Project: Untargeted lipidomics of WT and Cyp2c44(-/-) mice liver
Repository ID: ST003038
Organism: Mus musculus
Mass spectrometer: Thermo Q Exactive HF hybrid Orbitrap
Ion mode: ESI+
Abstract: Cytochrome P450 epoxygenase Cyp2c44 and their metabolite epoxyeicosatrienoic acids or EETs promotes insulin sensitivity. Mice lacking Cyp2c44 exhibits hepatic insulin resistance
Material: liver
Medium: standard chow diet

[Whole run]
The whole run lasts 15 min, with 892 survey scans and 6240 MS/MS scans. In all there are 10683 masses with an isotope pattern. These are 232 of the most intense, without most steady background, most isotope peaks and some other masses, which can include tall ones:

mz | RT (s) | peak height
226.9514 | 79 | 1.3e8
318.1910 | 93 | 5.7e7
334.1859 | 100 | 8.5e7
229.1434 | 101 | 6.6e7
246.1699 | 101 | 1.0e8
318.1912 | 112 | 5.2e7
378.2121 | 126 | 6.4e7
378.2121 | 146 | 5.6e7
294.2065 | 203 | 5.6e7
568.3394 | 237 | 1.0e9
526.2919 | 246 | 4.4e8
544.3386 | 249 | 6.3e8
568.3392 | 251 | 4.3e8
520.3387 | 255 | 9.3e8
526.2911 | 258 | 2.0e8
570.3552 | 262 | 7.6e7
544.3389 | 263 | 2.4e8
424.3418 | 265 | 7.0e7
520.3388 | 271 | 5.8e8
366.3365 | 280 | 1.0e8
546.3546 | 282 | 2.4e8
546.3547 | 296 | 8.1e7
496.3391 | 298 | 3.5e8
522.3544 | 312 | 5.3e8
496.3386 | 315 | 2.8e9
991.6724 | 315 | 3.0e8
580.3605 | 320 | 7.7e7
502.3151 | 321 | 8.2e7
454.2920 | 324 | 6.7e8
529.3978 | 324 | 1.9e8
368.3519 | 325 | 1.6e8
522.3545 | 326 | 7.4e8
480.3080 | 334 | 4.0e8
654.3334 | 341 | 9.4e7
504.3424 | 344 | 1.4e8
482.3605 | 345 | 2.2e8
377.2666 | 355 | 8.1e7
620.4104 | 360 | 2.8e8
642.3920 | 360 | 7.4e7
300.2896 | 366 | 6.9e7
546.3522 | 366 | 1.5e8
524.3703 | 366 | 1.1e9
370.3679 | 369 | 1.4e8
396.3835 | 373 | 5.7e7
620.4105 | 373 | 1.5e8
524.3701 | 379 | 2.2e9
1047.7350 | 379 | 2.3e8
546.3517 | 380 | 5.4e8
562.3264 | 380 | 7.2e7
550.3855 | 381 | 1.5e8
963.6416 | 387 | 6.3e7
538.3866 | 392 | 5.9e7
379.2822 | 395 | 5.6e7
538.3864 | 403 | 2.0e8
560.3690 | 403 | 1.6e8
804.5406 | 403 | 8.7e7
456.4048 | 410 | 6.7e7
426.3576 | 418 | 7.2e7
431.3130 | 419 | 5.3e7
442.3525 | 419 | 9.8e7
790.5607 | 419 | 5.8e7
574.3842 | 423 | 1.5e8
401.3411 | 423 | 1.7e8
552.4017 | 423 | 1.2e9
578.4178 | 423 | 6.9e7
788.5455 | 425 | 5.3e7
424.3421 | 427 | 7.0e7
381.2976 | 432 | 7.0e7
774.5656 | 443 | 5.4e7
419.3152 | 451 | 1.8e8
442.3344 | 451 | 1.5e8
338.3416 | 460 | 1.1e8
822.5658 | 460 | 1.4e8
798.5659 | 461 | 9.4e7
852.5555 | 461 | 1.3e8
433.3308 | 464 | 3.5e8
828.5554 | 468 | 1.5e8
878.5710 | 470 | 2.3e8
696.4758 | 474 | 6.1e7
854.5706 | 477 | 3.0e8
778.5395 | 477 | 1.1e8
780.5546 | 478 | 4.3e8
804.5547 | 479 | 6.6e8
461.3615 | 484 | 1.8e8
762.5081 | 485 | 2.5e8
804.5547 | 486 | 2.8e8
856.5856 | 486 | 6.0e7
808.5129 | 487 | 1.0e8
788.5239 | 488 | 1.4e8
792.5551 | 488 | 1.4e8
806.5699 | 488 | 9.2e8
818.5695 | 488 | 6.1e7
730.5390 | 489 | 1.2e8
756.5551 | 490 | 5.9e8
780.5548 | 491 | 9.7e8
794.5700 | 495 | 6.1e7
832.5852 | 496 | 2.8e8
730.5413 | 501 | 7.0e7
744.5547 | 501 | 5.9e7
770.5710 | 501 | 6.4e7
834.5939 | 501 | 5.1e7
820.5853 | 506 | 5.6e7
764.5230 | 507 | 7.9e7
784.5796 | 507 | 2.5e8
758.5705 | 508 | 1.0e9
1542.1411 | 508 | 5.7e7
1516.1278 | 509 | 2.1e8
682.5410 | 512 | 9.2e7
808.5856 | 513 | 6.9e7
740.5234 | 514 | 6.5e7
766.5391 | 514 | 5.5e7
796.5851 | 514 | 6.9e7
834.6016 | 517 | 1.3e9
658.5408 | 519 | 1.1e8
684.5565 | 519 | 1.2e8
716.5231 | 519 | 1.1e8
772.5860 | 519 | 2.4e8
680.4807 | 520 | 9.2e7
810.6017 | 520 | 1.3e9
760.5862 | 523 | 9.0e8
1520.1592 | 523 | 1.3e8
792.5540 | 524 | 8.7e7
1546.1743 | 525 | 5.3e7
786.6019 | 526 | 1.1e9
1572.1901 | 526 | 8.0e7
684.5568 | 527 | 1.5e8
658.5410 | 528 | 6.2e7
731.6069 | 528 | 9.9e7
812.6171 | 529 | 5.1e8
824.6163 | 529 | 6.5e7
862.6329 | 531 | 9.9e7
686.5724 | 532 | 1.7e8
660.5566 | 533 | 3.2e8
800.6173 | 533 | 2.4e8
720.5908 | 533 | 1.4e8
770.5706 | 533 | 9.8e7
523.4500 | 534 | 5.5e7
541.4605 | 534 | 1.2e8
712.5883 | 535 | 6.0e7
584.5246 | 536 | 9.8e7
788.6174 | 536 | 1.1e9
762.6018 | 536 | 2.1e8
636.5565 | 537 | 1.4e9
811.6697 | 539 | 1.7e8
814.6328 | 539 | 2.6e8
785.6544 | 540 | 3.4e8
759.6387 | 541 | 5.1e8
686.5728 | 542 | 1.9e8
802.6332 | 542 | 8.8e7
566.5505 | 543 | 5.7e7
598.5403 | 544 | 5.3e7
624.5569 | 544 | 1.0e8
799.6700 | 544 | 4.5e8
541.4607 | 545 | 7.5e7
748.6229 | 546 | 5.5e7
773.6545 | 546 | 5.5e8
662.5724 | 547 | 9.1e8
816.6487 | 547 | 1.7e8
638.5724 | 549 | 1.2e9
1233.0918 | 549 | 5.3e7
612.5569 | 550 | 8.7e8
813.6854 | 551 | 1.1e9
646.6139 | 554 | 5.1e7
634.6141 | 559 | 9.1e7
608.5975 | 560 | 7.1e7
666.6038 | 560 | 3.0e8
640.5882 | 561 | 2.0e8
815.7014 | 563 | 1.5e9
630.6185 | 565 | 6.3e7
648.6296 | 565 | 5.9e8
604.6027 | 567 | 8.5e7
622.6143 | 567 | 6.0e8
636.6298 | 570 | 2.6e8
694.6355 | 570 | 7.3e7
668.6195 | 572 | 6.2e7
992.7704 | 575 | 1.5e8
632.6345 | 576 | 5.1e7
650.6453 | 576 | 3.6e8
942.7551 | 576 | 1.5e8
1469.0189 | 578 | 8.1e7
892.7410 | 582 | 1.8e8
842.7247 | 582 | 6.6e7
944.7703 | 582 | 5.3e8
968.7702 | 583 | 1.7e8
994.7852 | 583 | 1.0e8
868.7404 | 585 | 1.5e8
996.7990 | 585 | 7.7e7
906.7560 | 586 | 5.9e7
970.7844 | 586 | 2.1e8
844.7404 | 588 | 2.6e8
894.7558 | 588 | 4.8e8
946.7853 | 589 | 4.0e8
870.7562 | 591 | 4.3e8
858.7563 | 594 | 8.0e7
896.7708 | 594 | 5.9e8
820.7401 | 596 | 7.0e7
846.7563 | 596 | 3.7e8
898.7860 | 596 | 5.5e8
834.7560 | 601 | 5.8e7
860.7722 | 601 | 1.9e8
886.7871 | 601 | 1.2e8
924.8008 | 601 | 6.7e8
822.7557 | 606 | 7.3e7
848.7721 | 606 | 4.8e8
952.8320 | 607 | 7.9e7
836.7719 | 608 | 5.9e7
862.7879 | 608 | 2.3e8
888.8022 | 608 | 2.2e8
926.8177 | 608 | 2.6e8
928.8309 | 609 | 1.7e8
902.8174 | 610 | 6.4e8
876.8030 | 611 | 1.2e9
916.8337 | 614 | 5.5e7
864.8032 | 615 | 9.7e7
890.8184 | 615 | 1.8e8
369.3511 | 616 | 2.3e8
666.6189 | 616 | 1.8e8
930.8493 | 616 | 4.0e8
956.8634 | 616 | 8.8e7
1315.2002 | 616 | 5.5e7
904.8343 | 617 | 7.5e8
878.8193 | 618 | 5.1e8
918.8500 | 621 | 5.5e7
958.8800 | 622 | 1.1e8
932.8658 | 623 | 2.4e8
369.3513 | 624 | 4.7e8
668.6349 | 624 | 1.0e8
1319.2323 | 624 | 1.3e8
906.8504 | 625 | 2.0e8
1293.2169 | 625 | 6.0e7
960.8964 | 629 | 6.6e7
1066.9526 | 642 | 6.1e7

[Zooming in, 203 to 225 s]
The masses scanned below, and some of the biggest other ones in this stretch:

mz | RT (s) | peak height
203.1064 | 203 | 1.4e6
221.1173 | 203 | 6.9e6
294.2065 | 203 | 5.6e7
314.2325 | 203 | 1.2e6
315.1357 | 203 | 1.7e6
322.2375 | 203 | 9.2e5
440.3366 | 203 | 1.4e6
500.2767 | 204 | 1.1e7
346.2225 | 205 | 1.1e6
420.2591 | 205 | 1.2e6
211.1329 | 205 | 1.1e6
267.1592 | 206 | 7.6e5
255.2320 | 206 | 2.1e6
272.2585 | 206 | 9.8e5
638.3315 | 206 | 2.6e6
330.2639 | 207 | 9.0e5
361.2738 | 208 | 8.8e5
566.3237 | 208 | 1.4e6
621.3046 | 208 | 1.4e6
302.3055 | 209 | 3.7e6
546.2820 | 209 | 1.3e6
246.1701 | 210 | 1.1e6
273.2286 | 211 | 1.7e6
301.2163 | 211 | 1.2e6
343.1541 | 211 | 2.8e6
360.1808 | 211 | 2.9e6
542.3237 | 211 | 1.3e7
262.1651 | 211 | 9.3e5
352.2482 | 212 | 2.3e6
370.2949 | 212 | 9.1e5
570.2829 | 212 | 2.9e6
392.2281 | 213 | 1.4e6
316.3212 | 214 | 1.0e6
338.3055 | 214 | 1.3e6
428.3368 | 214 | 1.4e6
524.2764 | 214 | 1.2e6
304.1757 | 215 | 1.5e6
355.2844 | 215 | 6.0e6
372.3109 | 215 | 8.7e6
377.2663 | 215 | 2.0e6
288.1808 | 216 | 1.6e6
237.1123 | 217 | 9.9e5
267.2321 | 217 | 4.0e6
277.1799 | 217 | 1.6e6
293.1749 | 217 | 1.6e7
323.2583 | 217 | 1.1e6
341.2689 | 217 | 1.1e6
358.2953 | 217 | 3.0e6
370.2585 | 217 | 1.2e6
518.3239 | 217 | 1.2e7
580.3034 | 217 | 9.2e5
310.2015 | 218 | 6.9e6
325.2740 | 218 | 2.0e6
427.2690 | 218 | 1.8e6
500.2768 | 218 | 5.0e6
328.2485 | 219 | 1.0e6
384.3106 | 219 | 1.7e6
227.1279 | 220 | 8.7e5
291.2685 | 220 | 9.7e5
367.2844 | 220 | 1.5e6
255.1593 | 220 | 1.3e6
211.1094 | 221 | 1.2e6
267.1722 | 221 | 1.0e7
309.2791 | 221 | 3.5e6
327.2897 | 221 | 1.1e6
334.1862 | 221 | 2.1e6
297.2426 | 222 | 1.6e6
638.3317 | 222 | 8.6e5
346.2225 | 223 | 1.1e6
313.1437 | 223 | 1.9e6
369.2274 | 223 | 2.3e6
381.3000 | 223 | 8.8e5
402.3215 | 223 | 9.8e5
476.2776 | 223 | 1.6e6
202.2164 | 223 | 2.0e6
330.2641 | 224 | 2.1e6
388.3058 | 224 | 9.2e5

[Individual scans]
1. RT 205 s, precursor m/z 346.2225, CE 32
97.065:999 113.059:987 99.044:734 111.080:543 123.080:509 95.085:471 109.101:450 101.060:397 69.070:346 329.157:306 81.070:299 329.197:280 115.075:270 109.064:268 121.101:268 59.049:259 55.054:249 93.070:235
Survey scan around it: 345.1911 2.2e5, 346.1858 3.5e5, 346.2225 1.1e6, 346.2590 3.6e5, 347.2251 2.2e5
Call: Ion C17H32NO6+, likely [M+NH4]+ of C17H28O6; structure open. Confidence 0.83.
Assigned peaks:
- 55.054 C4H7+
- 59.049 C3H7O+
- 69.070 C5H9+
- 81.070 C6H9+
- 93.070 C7H9+
- 95.085 C7H11+
- 97.065 C6H9O+
- 99.044 C5H7O2+
- 101.060 C5H9O2+
- 109.064 C7H9O+
- 109.101 C8H13+
- 111.080 C7H11O+
- 113.059 C6H9O2+
- 115.075 C6H11O2+
- 329.197 C17H29O6+ (loss of NH3)

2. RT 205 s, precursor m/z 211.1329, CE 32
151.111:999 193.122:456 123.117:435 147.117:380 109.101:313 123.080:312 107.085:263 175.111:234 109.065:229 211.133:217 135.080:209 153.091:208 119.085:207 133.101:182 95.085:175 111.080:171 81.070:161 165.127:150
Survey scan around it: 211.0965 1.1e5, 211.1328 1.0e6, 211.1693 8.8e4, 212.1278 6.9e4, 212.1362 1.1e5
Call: Composition C12H19O3+; not identified further. Confidence 1.00.
Assigned peaks:
- 81.070 C6H9+ (loss of C6H10O3)
- 95.085 C7H11+ (loss of C5H8O3)
- 107.085 C8H11+ (loss of C4H8O3)
- 109.065 C7H9O+ (loss of C5H10O2)
- 109.101 C8H13+ (loss of C4H6O3)
- 111.080 C7H11O+ (loss of C5H8O2)
- 119.085 C9H11+ (loss of C3H8O3)
- 133.101 C10H13+ (loss of C2H6O3)
- 135.080 C9H11O+ (loss of C3H8O2)
- 147.117 C11H15+ (loss of CH2O2 + H2O)
- 151.111 C10H15O+ (loss of C2H4O2)
- 153.091 C9H13O2+ (loss of C3H6O)
- 165.127 C11H17O+ (loss of CH2O2)
- 175.111 C12H15O+ (loss of 2 H2O)
- 193.122 C12H17O2+ (loss of H2O)
- 211.133 C12H19O3+ (precursor)

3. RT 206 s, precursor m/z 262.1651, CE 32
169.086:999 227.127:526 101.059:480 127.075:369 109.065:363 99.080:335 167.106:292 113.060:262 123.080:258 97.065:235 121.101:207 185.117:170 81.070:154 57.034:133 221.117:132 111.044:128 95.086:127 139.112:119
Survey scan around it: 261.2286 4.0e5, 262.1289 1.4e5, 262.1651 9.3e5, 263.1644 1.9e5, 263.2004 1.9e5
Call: Composition C12H24NO5+; not identified further. Confidence 1.00.
Assigned peaks:
- 57.034 C3H5O+
- 81.070 C6H9+ (loss of C6H15NO5)
- 95.086 C7H11+ (loss of C5H13NO5)
- 97.065 C6H9O+ (loss of C6H15NO4)
- 99.080 C6H11O+ (loss of C6H13NO4)
- 101.059 C5H9O2+ (loss of C7H15NO3)
- 109.065 C7H9O+
- 111.044 C6H7O2+
- 113.060 C6H9O2+ (loss of C6H15NO3)
- 127.075 C7H11O2+ (loss of C5H13NO3)
- 139.112 C9H15O+ (loss of C3H9NO4)
- 167.106 C10H15O2+
- 169.086 C9H13O3+
- 185.117 C10H17O3+ (loss of C2H7NO2)
- 227.127 C12H19O4+ (loss of H2O + NH3)

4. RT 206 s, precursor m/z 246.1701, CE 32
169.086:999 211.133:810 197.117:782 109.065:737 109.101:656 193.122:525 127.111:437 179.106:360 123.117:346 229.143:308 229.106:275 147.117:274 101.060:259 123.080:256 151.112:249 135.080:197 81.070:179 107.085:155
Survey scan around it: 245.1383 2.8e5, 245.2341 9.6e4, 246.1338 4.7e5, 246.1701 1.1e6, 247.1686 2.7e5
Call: Composition C12H24NO4+; not identified further. Confidence 1.00.
Assigned peaks:
- 81.070 C6H9+ (loss of C6H15NO4)
- 101.060 C5H9O2+ (loss of C7H15NO2)
- 107.085 C8H11+
- 109.065 C7H9O+
- 109.101 C8H13+ (loss of C4H11NO4)
- 127.111 C8H15O+ (loss of C4H9NO3)
- 135.080 C9H11O+
- 147.117 C11H15+
- 151.112 C10H15O+
- 169.086 C9H13O3+
- 179.106 C11H15O2+
- 193.122 C12H17O2+ (loss of 2 H2O + NH3)
- 197.117 C11H17O3+
- 211.133 C12H19O3+ (loss of H2O + NH3)
- 229.143 C12H21O4+ (loss of NH3)

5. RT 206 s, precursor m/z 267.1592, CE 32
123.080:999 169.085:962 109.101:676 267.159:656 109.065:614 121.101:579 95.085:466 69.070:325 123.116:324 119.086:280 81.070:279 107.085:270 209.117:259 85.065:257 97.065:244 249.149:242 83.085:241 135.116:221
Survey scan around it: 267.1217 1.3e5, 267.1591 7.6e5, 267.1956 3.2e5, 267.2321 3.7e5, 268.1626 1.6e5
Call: Composition C15H23O4+; not identified further. Confidence 1.00.
Assigned peaks:
- 69.070 C5H9+ (loss of C10H14O4)
- 81.070 C6H9+ (loss of C9H14O4)
- 83.085 C6H11+ (loss of C9H12O4)
- 85.065 C5H9O+ (loss of C10H14O3)
- 95.085 C7H11+ (loss of C8H12O4)
- 97.065 C6H9O+ (loss of C9H14O3)
- 107.085 C8H11+ (loss of C7H12O4)
- 109.065 C7H9O+ (loss of C8H14O3)
- 109.101 C8H13+ (loss of C7H10O4)
- 119.086 C9H11+ (loss of C6H12O4)
- 135.116 C10H15+ (loss of C5H8O4)
- 169.085 C9H13O3+ (loss of C6H10O)
- 209.117 C12H17O3+ (loss of C3H6O)
- 249.149 C15H21O3+ (loss of H2O)
- 267.159 C15H23O4+ (precursor)

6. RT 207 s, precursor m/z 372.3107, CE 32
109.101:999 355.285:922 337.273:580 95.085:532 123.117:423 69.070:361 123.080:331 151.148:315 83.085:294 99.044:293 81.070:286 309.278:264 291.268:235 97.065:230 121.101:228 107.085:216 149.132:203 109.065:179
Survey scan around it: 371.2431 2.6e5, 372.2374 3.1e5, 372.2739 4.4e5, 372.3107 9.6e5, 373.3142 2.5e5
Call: Ion C21H42NO4+, likely [M+NH4]+ of C21H38O4; structure open. Confidence 0.98.
Assigned peaks:
- 69.070 C5H9+
- 81.070 C6H9+
- 83.085 C6H11+
- 95.085 C7H11+
- 97.065 C6H9O+
- 99.044 C5H7O2+
- 107.085 C8H11+
- 109.065 C7H9O+
- 109.101 C8H13+
- 149.132 C11H17+
- 151.148 C11H19+
- 291.268 C20H35O+
- 309.278 C20H37O2+ (loss of CH5NO2)
- 337.273 C21H37O3+ (loss of H2O + NH3)
- 355.285 C21H39O4+ (loss of NH3)

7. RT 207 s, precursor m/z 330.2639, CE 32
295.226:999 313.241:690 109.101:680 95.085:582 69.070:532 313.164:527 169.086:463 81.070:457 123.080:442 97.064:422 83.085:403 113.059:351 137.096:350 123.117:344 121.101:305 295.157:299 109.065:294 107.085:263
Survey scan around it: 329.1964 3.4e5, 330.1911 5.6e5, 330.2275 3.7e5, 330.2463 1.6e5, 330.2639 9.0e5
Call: Ion C18H36NO4+, likely [M+NH4]+ of C18H32O4; structure open. Confidence 0.91.
Assigned peaks:
- 69.070 C5H9+
- 81.070 C6H9+
- 83.085 C6H11+
- 95.085 C7H11+
- 97.064 C6H9O+
- 107.085 C8H11+
- 109.065 C7H9O+
- 109.101 C8H13+
- 113.059 C6H9O2+
- 137.096 C9H13O+
- 169.086 C9H13O3+
- 295.226 C18H31O3+ (loss of H2O + NH3)
Ranked candidates for C18H32O4 [M+NH4]+:
- haterumadioxin B, CCCCC(CC)CC1(CC)C=C(CC)C(CC(=O)O)OO1, p=0.23
- not listed, p=0.77

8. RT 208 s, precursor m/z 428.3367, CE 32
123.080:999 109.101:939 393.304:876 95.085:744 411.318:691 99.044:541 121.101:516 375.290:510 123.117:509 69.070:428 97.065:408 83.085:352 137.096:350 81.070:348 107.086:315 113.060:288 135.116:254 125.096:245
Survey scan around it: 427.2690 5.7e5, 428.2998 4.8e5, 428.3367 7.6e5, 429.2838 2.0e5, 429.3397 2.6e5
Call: Ion C24H46NO5+, likely [M+NH4]+ of C24H42O5; structure open. Confidence 0.97.
Assigned peaks:
- 69.070 C5H9+
- 81.070 C6H9+
- 83.085 C6H11+
- 95.085 C7H11+
- 97.065 C6H9O+
- 99.044 C5H7O2+
- 107.086 C8H11+
- 109.101 C8H13+
- 113.060 C6H9O2+
- 125.096 C8H13O+
- 135.116 C10H15+
- 137.096 C9H13O+
- 375.290 C24H39O3+ (loss of 2 H2O + NH3)

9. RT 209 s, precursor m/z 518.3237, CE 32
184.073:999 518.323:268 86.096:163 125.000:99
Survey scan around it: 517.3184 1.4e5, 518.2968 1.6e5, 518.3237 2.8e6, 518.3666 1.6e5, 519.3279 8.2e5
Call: [M+H]+ of LPC 18:3, C26H48NO7P (rule-based lipid annotation).
Assigned peaks:
- 86.096 C5H12N+
- 125.000 C2H6O4P+
- 184.073 C5H15NO4P+
- 518.323 C26H49NO7P+ (precursor)

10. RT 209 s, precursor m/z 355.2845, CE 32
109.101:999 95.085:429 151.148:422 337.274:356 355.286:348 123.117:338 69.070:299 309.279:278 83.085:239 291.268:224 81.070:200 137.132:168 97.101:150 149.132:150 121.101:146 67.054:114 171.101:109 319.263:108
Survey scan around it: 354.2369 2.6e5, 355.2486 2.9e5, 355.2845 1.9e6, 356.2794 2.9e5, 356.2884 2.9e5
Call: Appears at about the same time as scan 6, and together they fit one molecule, C21H38O4, as [M+NH4]+ there and [M+H]+ here. That would make the ion C21H39O4+.
Assigned peaks:
- 67.054 C5H7+
- 69.070 C5H9+
- 81.070 C6H9+
- 83.085 C6H11+
- 95.085 C7H11+
- 97.101 C7H13+
- 109.101 C8H13+
- 137.132 C10H17+
- 149.132 C11H17+
- 151.148 C11H19+
- 171.101 C9H15O3+ (loss of C12H24O)
- 291.268 C20H35O+ (loss of CH2O2 + H2O)
- 309.279 C20H37O2+ (loss of CH2O2)
- 319.263 C21H35O2+ (loss of 2 H2O)
- 337.274 C21H37O3+ (loss of H2O)
- 355.286 C21H39O4+ (precursor)

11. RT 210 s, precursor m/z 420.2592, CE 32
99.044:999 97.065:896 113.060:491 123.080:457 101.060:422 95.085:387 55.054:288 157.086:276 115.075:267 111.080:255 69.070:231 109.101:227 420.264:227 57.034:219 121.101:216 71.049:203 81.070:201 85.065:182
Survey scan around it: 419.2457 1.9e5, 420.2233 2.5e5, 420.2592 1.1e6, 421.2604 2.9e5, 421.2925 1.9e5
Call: Ion C20H38NO8+, likely [M+NH4]+ of C20H34O8; structure open. Confidence 0.92.
Assigned peaks:
- 55.054 C4H7+
- 57.034 C3H5O+
- 69.070 C5H9+
- 71.049 C4H7O+
- 81.070 C6H9+
- 85.065 C5H9O+
- 95.085 C7H11+
- 97.065 C6H9O+
- 99.044 C5H7O2+
- 101.060 C5H9O2+
- 109.101 C8H13+
- 111.080 C7H11O+
- 113.060 C6H9O2+
- 115.075 C6H11O2+
- 157.086 C8H13O3+

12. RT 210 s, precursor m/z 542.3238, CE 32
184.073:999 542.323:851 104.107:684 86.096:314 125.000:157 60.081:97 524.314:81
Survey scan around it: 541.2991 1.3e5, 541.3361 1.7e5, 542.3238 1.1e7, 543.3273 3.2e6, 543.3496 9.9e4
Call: lysophosphatidylcholine; LPC 20:5; C28H48NO7P; [M+H]+. The chain is known only by its carbons and double bonds.
Assigned peaks:
- 60.081 C3H10N+
- 86.096 C5H12N+
- 104.107 C5H14NO+
- 125.000 C2H6O4P+
- 184.073 C5H15NO4P+
- 524.314 C28H47NO6P+ (loss of H2O)
- 542.323 C28H49NO7P+ (precursor)

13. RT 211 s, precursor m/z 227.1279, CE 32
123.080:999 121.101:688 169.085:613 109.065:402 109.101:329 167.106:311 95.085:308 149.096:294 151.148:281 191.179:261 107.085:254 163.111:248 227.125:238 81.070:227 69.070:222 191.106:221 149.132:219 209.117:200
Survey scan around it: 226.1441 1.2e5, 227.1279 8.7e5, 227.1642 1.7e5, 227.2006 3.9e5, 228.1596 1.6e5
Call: Ion C12H19O4+, likely [M+H]+ of C12H18O4; structure open. Confidence 0.75.
Assigned peaks:
- 69.070 C5H9+ (loss of C7H10O4)
- 81.070 C6H9+ (loss of C6H10O4)
- 95.085 C7H11+ (loss of C5H8O4)
- 107.085 C8H11+ (loss of C4H8O4)
- 109.065 C7H9O+ (loss of C5H10O3)
- 109.101 C8H13+ (loss of C4H6O4)
- 149.096 C10H13O+ (loss of C2H6O3)
- 149.132 C11H17+ (loss of CH2O4)
- 163.111 C11H15O+ (loss of CH2O2 + H2O)
- 167.106 C10H15O2+ (loss of C2H4O2)
- 169.085 C9H13O3+ (loss of C3H6O)
- 191.106 C12H15O2+ (loss of 2 H2O)
- 209.117 C12H17O3+ (loss of H2O)

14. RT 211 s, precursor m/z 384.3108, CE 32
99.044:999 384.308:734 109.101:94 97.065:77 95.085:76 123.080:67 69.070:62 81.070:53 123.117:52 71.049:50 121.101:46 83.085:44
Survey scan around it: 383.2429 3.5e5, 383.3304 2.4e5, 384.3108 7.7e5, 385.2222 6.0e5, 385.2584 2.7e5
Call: Composition C22H42NO4+; not identified further. Confidence 0.94.
Assigned peaks:
- 69.070 C5H9+
- 71.049 C4H7O+
- 81.070 C6H9+
- 83.085 C6H11+
- 95.085 C7H11+
- 97.065 C6H9O+
- 99.044 C5H7O2+
- 109.101 C8H13+
- 384.308 C22H42NO4+ (precursor)

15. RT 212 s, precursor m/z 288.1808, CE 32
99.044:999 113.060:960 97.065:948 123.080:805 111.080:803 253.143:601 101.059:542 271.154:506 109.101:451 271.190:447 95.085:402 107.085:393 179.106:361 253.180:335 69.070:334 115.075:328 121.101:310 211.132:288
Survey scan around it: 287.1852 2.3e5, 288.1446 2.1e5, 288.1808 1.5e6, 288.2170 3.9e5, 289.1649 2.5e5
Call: Ion formula probably C14H26NO5+. Confidence 0.89.
Assigned peaks:
- 69.070 C5H9+
- 95.085 C7H11+ (loss of C7H15NO5)
- 97.065 C6H9O+ (loss of C8H17NO4)
- 99.044 C5H7O2+ (loss of C9H19NO3)
- 101.059 C5H9O2+ (loss of C9H17NO3)
- 107.085 C8H11+ (loss of C6H15NO5)
- 109.101 C8H13+ (loss of C6H13NO5)
- 111.080 C7H11O+ (loss of C7H15NO4)
- 113.060 C6H9O2+ (loss of C8H17NO3)
- 115.075 C6H11O2+ (loss of C8H15NO3)
- 179.106 C11H15O2+
- 211.132 C12H19O3+ (loss of C2H7NO2)
- 253.143 C14H21O4+ (loss of H2O + NH3)
- 271.154 C14H23O5+ (loss of NH3)

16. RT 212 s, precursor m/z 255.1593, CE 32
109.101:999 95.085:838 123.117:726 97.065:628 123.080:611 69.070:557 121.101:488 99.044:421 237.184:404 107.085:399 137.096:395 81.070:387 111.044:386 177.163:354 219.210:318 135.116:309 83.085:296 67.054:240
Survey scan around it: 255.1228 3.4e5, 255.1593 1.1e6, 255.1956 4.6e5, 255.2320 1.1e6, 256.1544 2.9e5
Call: Ion C14H23O4+, likely [M+H]+ of C14H22O4; structure open. Confidence 0.83. The spectrum may be mixed.
Assigned peaks:
- 67.054 C5H7+ (loss of C9H16O4)
- 69.070 C5H9+ (loss of C9H14O4)
- 81.070 C6H9+ (loss of C8H14O4)
- 83.085 C6H11+ (loss of C8H12O4)
- 95.085 C7H11+ (loss of C7H12O4)
- 97.065 C6H9O+ (loss of C8H14O3)
- 99.044 C5H7O2+ (loss of C9H16O2)
- 107.085 C8H11+ (loss of C6H12O4)
- 109.101 C8H13+ (loss of C6H10O4)
- 111.044 C6H7O2+ (loss of C8H16O2)
- 135.116 C10H15+ (loss of C4H8O4)
- 137.096 C9H13O+ (loss of C5H10O3)
- 177.163 C13H21+ (loss of CH2O4)

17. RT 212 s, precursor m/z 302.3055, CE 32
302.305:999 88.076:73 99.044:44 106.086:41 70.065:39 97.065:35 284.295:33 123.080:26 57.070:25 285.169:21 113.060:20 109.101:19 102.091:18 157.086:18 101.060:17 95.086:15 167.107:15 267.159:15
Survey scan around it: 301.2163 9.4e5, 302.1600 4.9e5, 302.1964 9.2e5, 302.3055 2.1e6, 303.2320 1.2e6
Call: Composition C18H40NO2+; not identified further. Confidence 1.00.
Assigned peaks:
- 57.070 C4H9+
- 95.086 C7H11+
- 97.065 C6H9O+
- 101.060 C5H9O2+
- 109.101 C8H13+
- 284.295 C18H38NO+ (loss of H2O)
- 302.305 C18H40NO2+ (precursor)

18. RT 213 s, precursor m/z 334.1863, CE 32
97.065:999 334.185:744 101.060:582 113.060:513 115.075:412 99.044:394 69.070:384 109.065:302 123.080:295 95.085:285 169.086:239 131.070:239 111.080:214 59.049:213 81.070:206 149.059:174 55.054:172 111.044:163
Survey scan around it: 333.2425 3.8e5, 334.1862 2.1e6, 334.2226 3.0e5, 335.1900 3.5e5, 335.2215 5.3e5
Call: Composition C15H28NO7+; not identified further. Confidence 0.98.
Assigned peaks:
- 55.054 C4H7+
- 59.049 C3H7O+
- 69.070 C5H9+
- 81.070 C6H9+
- 95.085 C7H11+
- 97.065 C6H9O+
- 99.044 C5H7O2+
- 101.060 C5H9O2+
- 109.065 C7H9O+
- 111.044 C6H7O2+
- 111.080 C7H11O+
- 113.060 C6H9O2+
- 115.075 C6H11O2+
- 131.070 C6H11O3+
- 149.059 C9H9O2+
- 169.086 C9H13O3+ (loss of C6H15NO4)
- 334.185 C15H28NO7+ (precursor)

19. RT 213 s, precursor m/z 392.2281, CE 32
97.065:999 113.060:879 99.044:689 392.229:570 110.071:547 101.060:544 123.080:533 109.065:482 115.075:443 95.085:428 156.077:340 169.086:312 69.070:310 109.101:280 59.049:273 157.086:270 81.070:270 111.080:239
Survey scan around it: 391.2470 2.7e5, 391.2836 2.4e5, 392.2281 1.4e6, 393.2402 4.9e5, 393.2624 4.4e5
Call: Ion C18H34NO8+, likely [M+NH4]+ of C18H30O8; structure open. Confidence 0.95.
Assigned peaks:
- 59.049 C3H7O+
- 69.070 C5H9+
- 81.070 C6H9+
- 95.085 C7H11+
- 97.065 C6H9O+
- 99.044 C5H7O2+
- 101.060 C5H9O2+
- 109.065 C7H9O+
- 109.101 C8H13+
- 111.080 C7H11O+
- 113.060 C6H9O2+
- 115.075 C6H11O2+
- 157.086 C8H13O3+
- 169.086 C9H13O3+
- 392.229 C18H34NO8+ (precursor)

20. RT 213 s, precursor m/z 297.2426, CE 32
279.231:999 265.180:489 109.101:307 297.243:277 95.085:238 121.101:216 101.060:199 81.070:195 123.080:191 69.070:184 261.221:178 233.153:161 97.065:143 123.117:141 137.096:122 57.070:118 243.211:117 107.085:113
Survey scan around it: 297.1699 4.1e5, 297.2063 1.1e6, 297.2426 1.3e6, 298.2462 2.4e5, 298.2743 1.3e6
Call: Composition C18H33O3+; not identified further. Confidence 1.00.
Assigned peaks:
- 57.070 C4H9+
- 69.070 C5H9+
- 81.070 C6H9+
- 95.085 C7H11+
- 97.065 C6H9O+
- 101.060 C5H9O2+ (loss of C13H24O)
- 107.085 C8H11+ (loss of C10H22O3)
- 109.101 C8H13+ (loss of C10H20O3)
- 137.096 C9H13O+ (loss of C9H20O2)
- 243.211 C18H27+ (loss of 3 H2O)
- 261.221 C18H29O+ (loss of 2 H2O)
- 279.231 C18H31O2+ (loss of H2O)
- 297.243 C18H33O3+ (precursor)

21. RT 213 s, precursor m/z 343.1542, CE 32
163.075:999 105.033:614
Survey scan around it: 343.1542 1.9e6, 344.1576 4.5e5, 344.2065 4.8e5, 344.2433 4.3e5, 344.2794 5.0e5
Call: [M+H]+ of C20H22O5; best candidate, uncertain: Di(propylene glycol) dibenzoate, CC(COCC(C)OC(=O)c1ccccc1)OC(=O)c1ccccc1. Confidence 0.59.
Assigned peaks:
- 105.033 C7H5O+
- 163.075 C10H11O2+ (loss of C10H12O3)
Ranked candidates for C20H22O5 [M+H]+:
- Di(propylene glycol) dibenzoate, CC(COCC(C)OC(=O)c1ccccc1)OC(=O)c1ccccc1, p=0.59
- 2-(2-benzoyloxypropoxy)propyl benzoate, CC(COC(=O)c1ccccc1)OCC(C)OC(=O)c1ccccc1, p=0.11
- 3-(3-benzoyloxypropoxy)propyl benzoate, O=C(OCCCOCCCOC(=O)c1ccccc1)c1ccccc1, p=0.10
- 2-(1-benzoyloxypropan-2-yloxy)propyl benzoate, CC(COC(=O)c1ccccc1)OC(C)COC(=O)c1ccccc1, p=0.09
- not listed, p=0.11

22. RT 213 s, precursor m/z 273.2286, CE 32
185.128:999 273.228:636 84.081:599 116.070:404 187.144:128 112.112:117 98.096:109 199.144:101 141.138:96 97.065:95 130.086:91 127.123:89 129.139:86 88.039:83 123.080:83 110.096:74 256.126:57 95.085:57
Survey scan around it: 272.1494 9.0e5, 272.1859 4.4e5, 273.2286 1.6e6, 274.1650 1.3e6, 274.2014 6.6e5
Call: Ion C13H29N4O2+, likely [M+H]+ of C13H28N4O2; structure open. Confidence 0.76.
Assigned peaks:
- 84.081 C5H10N+ (loss of C8H19N3O2)
- 88.039 C3H6NO2+ (loss of C10H23N3)
- 95.085 C7H11+ (loss of C6H18N4O2)
- 97.065 C6H9O+ (loss of C7H20N4O)
- 98.096 C6H12N+ (loss of C7H17N3O2)
- 110.096 C7H12N+ (loss of C6H17N3O2)
- 112.112 C7H14N+ (loss of C6H15N3O2)
- 116.070 C5H10NO2+ (loss of C8H19N3)
- 127.123 C7H15N2+ (loss of C6H14N2O2)
- 129.139 C7H17N2+ (loss of C6H12N2O2)
- 130.086 C6H12NO2+ (loss of C7H17N3)
- 141.138 C8H17N2+ (loss of C5H12N2O2)
- 185.128 C9H17N2O2+ (loss of C4H12N2)
- 187.144 C9H19N2O2+ (loss of C4H10N2)
- 199.144 C10H19N2O2+ (loss of C3H10N2)
- 273.228 C13H29N4O2+ (precursor)

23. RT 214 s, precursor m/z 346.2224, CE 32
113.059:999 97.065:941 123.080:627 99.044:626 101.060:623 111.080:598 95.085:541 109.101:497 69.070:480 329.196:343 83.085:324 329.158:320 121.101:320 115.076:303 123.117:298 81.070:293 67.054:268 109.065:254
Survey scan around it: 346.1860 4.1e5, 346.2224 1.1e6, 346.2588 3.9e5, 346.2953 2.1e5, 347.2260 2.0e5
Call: Ion C17H32NO6+, likely [M+NH4]+ of C17H28O6; structure open. Confidence 0.87. The spectrum may be mixed.
Assigned peaks:
- 67.054 C5H7+
- 69.070 C5H9+
- 81.070 C6H9+
- 83.085 C6H11+
- 95.085 C7H11+
- 97.065 C6H9O+
- 99.044 C5H7O2+
- 101.060 C5H9O2+
- 109.065 C7H9O+
- 109.101 C8H13+
- 111.080 C7H11O+
- 113.059 C6H9O2+
- 115.076 C6H11O2+
- 329.196 C17H29O6+ (loss of NH3)

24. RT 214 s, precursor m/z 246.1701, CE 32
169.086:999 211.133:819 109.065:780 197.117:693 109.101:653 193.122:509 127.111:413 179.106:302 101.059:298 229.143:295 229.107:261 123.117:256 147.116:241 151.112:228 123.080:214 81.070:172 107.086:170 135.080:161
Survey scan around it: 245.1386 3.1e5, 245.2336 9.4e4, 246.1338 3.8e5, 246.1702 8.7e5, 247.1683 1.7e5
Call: Composition C12H24NO4+; not identified further. Confidence 1.00.
Assigned peaks:
- 81.070 C6H9+ (loss of C6H15NO4)
- 101.059 C5H9O2+ (loss of C7H15NO2)
- 107.086 C8H11+
- 109.065 C7H9O+
- 109.101 C8H13+ (loss of C4H11NO4)
- 127.111 C8H15O+ (loss of C4H9NO3)
- 135.080 C9H11O+
- 147.116 C11H15+
- 151.112 C10H15O+
- 169.086 C9H13O3+
- 179.106 C11H15O2+
- 193.122 C12H17O2+ (loss of 2 H2O + NH3)
- 197.117 C11H17O3+
- 211.133 C12H19O3+ (loss of H2O + NH3)
- 229.143 C12H21O4+ (loss of NH3)

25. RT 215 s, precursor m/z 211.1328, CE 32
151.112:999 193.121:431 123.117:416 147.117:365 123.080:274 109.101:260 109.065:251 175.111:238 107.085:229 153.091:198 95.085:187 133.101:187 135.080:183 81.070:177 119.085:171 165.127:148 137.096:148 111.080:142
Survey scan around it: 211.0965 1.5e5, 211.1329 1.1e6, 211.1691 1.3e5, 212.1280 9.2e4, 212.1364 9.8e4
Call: Composition C12H19O3+; not identified further. Confidence 1.00.
Assigned peaks:
- 81.070 C6H9+ (loss of C6H10O3)
- 95.085 C7H11+ (loss of C5H8O3)
- 107.085 C8H11+ (loss of C4H8O3)
- 109.065 C7H9O+ (loss of C5H10O2)
- 109.101 C8H13+ (loss of C4H6O3)
- 111.080 C7H11O+ (loss of C5H8O2)
- 119.085 C9H11+ (loss of C3H8O3)
- 133.101 C10H13+ (loss of C2H6O3)
- 135.080 C9H11O+ (loss of C3H8O2)
- 137.096 C9H13O+ (loss of C3H6O2)
- 147.117 C11H15+ (loss of CH2O2 + H2O)
- 151.112 C10H15O+ (loss of C2H4O2)
- 153.091 C9H13O2+ (loss of C3H6O)
- 165.127 C11H17O+ (loss of CH2O2)
- 175.111 C12H15O+ (loss of 2 H2O)
- 193.121 C12H17O2+ (loss of H2O)

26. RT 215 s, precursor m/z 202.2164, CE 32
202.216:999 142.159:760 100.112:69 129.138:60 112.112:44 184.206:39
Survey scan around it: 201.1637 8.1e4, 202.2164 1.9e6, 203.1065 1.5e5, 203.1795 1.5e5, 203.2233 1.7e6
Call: Ion C12H28NO+, likely [M+H]+ of C12H27NO; structure open. Confidence 0.97.
Assigned peaks:
- 100.112 C6H14N+ (loss of C6H14O)
- 142.159 C9H20N+ (loss of C3H8O)
- 184.206 C12H26N+ (loss of H2O)
- 202.216 C12H28NO+ (precursor)
Ranked candidates for C12H27NO [M+H]+:
- 4-(dibutylamino)butan-2-ol, CCCCN(CCCC)CCC(C)O (in silico), p=0.16
- not listed, p=0.84

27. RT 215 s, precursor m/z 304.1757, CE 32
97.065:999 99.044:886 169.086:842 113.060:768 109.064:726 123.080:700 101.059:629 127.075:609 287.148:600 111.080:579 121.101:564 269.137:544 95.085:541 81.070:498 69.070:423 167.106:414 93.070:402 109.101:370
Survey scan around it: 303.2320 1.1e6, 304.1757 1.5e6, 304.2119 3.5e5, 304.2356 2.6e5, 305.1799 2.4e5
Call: Ion C14H26NO6+, likely [M+NH4]+ of C14H22O6; structure open. Confidence 0.96.
Assigned peaks:
- 69.070 C5H9+
- 81.070 C6H9+
- 93.070 C7H9+
- 95.085 C7H11+
- 97.065 C6H9O+
- 99.044 C5H7O2+
- 101.059 C5H9O2+
- 109.064 C7H9O+ (loss of C7H17NO5)
- 109.101 C8H13+ (loss of C6H13NO6)
- 111.080 C7H11O+ (loss of C7H15NO5)
- 113.060 C6H9O2+ (loss of C8H17NO4)
- 127.075 C7H11O2+ (loss of C7H15NO4)
- 167.106 C10H15O2+ (loss of C4H11NO4)
- 169.086 C9H13O3+ (loss of C5H13NO3)
- 269.137 C14H21O5+ (loss of H2O + NH3)
- 287.148 C14H23O6+ (loss of NH3)

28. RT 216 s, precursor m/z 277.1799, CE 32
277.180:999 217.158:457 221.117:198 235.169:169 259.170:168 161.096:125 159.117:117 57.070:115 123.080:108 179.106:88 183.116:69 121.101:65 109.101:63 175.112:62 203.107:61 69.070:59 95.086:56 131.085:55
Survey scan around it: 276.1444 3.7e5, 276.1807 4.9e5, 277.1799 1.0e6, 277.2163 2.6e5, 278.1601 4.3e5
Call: Composition C17H25O3+; not identified further. Confidence 0.99.
Assigned peaks:
- 57.070 C4H9+
- 69.070 C5H9+
- 95.086 C7H11+ (loss of C10H14O3)
- 109.101 C8H13+ (loss of C9H12O3)
- 131.085 C10H11+ (loss of C7H14O3)
- 159.117 C12H15+ (loss of C5H10O3)
- 161.096 C11H13O+ (loss of C6H12O2)
- 175.112 C12H15O+ (loss of C5H10O2)
- 179.106 C11H15O2+ (loss of C6H10O)
- 183.116 C14H15+
- 203.107 C13H15O2+ (loss of C4H10O)
- 217.158 C15H21O+ (loss of C2H4O2)
- 221.117 C13H17O3+ (loss of C4H8)
- 235.169 C15H23O2+ (loss of C2H2O)
- 259.170 C17H23O2+ (loss of H2O)
- 277.180 C17H25O3+ (precursor)

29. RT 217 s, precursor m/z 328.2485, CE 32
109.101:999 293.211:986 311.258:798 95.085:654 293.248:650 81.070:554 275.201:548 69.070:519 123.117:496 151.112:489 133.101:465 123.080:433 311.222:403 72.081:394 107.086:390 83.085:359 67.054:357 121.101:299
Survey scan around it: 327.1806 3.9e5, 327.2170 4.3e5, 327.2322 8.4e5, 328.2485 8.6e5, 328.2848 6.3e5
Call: Ion formula probably C18H34NO4+. Confidence 0.80. The spectrum may be mixed.
Assigned peaks:
- 67.054 C5H7+
- 69.070 C5H9+
- 72.081 C4H10N+
- 81.070 C6H9+
- 83.085 C6H11+
- 95.085 C7H11+
- 107.086 C8H11+
- 109.101 C8H13+
- 133.101 C10H13+
- 151.112 C10H15O+ (loss of C8H19NO3)
- 275.201 C18H27O2+ (loss of 2 H2O + NH3)
- 293.211 C18H29O3+ (loss of H2O + NH3)
- 311.222 C18H31O4+ (loss of NH3)

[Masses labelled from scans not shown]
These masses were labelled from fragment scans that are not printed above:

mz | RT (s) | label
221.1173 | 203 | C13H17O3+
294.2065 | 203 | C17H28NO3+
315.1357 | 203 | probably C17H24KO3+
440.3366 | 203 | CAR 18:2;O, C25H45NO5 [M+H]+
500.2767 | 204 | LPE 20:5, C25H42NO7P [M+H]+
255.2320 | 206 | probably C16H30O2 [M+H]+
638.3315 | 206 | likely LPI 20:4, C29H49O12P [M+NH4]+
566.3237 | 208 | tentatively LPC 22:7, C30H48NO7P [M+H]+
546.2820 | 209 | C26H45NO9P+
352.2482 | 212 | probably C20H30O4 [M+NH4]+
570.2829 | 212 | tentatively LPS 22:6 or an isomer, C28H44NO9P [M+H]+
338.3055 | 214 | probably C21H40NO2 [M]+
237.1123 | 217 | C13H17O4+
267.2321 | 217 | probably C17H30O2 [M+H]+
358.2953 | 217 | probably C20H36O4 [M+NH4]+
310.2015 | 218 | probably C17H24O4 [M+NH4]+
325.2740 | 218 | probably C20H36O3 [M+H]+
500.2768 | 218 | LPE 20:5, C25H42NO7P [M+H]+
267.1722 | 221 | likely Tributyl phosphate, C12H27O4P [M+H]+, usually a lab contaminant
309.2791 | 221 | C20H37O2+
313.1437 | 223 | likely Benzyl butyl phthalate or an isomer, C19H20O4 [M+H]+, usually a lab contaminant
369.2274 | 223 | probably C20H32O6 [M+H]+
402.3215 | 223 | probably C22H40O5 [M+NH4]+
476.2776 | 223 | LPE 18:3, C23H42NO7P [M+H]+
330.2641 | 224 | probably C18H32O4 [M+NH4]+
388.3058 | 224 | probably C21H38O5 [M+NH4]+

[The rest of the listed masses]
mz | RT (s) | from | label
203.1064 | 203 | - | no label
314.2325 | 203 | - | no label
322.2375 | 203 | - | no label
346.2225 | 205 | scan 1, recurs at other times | probably C17H28O6 [M+NH4]+ (perhaps background, or a peak's tail)
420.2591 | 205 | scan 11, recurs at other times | probably C20H34O8 [M+NH4]+ (perhaps background, or a peak's tail)
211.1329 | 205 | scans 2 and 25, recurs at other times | C12H19O3+ (perhaps background, or a peak's tail)
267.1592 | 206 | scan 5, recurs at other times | C15H23O4+ (perhaps background, or a peak's tail)
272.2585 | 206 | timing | probably [M+NH4]+ of the molecule that gives 255.2320 (C16H30O2)
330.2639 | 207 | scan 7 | probably C18H32O4 [M+NH4]+
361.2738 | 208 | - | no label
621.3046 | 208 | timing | probably [M+H]+ of the molecule that gives 638.3315 (likely LPI 20:4)
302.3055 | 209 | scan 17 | C18H40NO2+
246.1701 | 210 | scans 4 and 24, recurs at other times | C12H24NO4+ (perhaps background, or a peak's tail)
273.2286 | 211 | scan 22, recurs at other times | probably C13H28N4O2 [M+H]+ (perhaps background, or a peak's tail)
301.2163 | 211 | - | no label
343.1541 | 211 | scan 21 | tentatively Di(propylene glycol) dibenzoate, C20H22O5 [M+H]+, usually a lab contaminant
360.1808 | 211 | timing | probably [M+NH4]+ of the molecule that gives 343.1541 (tentatively Di(propylene glycol) dibenzoate), usually a lab contaminant
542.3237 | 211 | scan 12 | LPC 20:5, C28H48NO7P [M+H]+
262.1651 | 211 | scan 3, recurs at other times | C12H24NO5+ (perhaps background, or a peak's tail)
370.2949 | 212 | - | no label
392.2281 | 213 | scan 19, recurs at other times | probably C18H30O8 [M+NH4]+ (perhaps background, or a peak's tail)
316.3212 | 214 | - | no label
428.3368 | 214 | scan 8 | probably C24H42O5 [M+NH4]+
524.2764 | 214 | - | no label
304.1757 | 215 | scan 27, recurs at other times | probably C14H22O6 [M+NH4]+ (perhaps background, or a peak's tail)
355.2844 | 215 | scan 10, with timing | probably [M+H]+ of the molecule that gives 372.3109 (C21H38O4)
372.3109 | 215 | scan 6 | probably C21H38O4 [M+NH4]+
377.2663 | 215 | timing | probably [M+Na]+ of the molecule that gives 372.3109 (C21H38O4)
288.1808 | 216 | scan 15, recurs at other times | tentatively C14H26NO5+ (perhaps background, or a peak's tail)
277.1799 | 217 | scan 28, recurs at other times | C17H25O3+ (perhaps background, or a peak's tail)
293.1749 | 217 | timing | probably [M+H]+ of the molecule that gives 310.2015 (C17H24O4)
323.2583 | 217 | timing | probably [M+H-H2O]+ of the molecule that gives 358.2953 (C20H36O4)
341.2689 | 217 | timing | probably [M+H]+ of the molecule that gives 358.2953 (C20H36O4)
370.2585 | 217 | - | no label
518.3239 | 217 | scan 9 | LPC 18:3, C26H48NO7P [M+H]+
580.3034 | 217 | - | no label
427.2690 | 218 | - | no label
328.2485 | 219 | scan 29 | tentatively C18H34NO4+ (the spectrum may be mixed)
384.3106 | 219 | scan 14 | C22H42NO4+
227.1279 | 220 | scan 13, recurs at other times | probably C12H18O4 [M+H]+ (perhaps background, or a peak's tail)
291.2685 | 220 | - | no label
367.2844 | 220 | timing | probably [M+H-H2O]+ of the molecule that gives 402.3215 (C22H40O5)
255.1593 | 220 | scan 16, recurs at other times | probably C14H22O4 [M+H]+ (the spectrum may be mixed) (perhaps background, or a peak's tail)
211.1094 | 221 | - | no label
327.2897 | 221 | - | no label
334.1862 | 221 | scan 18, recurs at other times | C15H28NO7+ (perhaps background, or a peak's tail)
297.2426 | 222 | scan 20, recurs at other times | C18H33O3+ (perhaps background, or a peak's tail)
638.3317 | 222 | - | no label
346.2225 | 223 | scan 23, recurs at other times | probably C17H28O6 [M+NH4]+ (the spectrum may be mixed) (perhaps background, or a peak's tail)
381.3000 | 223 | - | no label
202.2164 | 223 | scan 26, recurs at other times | probably C12H27NO [M+H]+ (perhaps background, or a peak's tail)

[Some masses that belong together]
- At 206 s, 2 masses probably come from one molecule, likely LPI 20:4 (C29H49O12P): 638.3315 [M+NH4]+ and 621.3046 [M+H]+.
- At 206 s, 2 masses probably come from one molecule, C16H30O2: 255.2320 [M+H]+ and 272.2585 [M+NH4]+.
- At 211 s, 2 masses probably come from one molecule, tentatively Di(propylene glycol) dibenzoate (C20H22O5), usually a lab contaminant: 343.1541 [M+H]+ and 360.1808 [M+NH4]+.
- At 215 s, 3 masses probably come from one molecule, C21H38O4: 372.3109 [M+NH4]+, 355.2844 [M+H]+ and 377.2663 [M+Na]+.
- At 217 s, 3 masses probably come from one molecule, C20H36O4: 358.2953 [M+NH4]+, 341.2689 [M+H]+ and 323.2583 [M+H-H2O]+.
- At 218 s, 2 masses probably come from one molecule, C17H24O4: 310.2015 [M+NH4]+ and 293.1749 [M+H]+.
- At 223 s, 2 masses probably come from one molecule, C22H40O5: 402.3215 [M+NH4]+ and 367.2844 [M+H-H2O]+.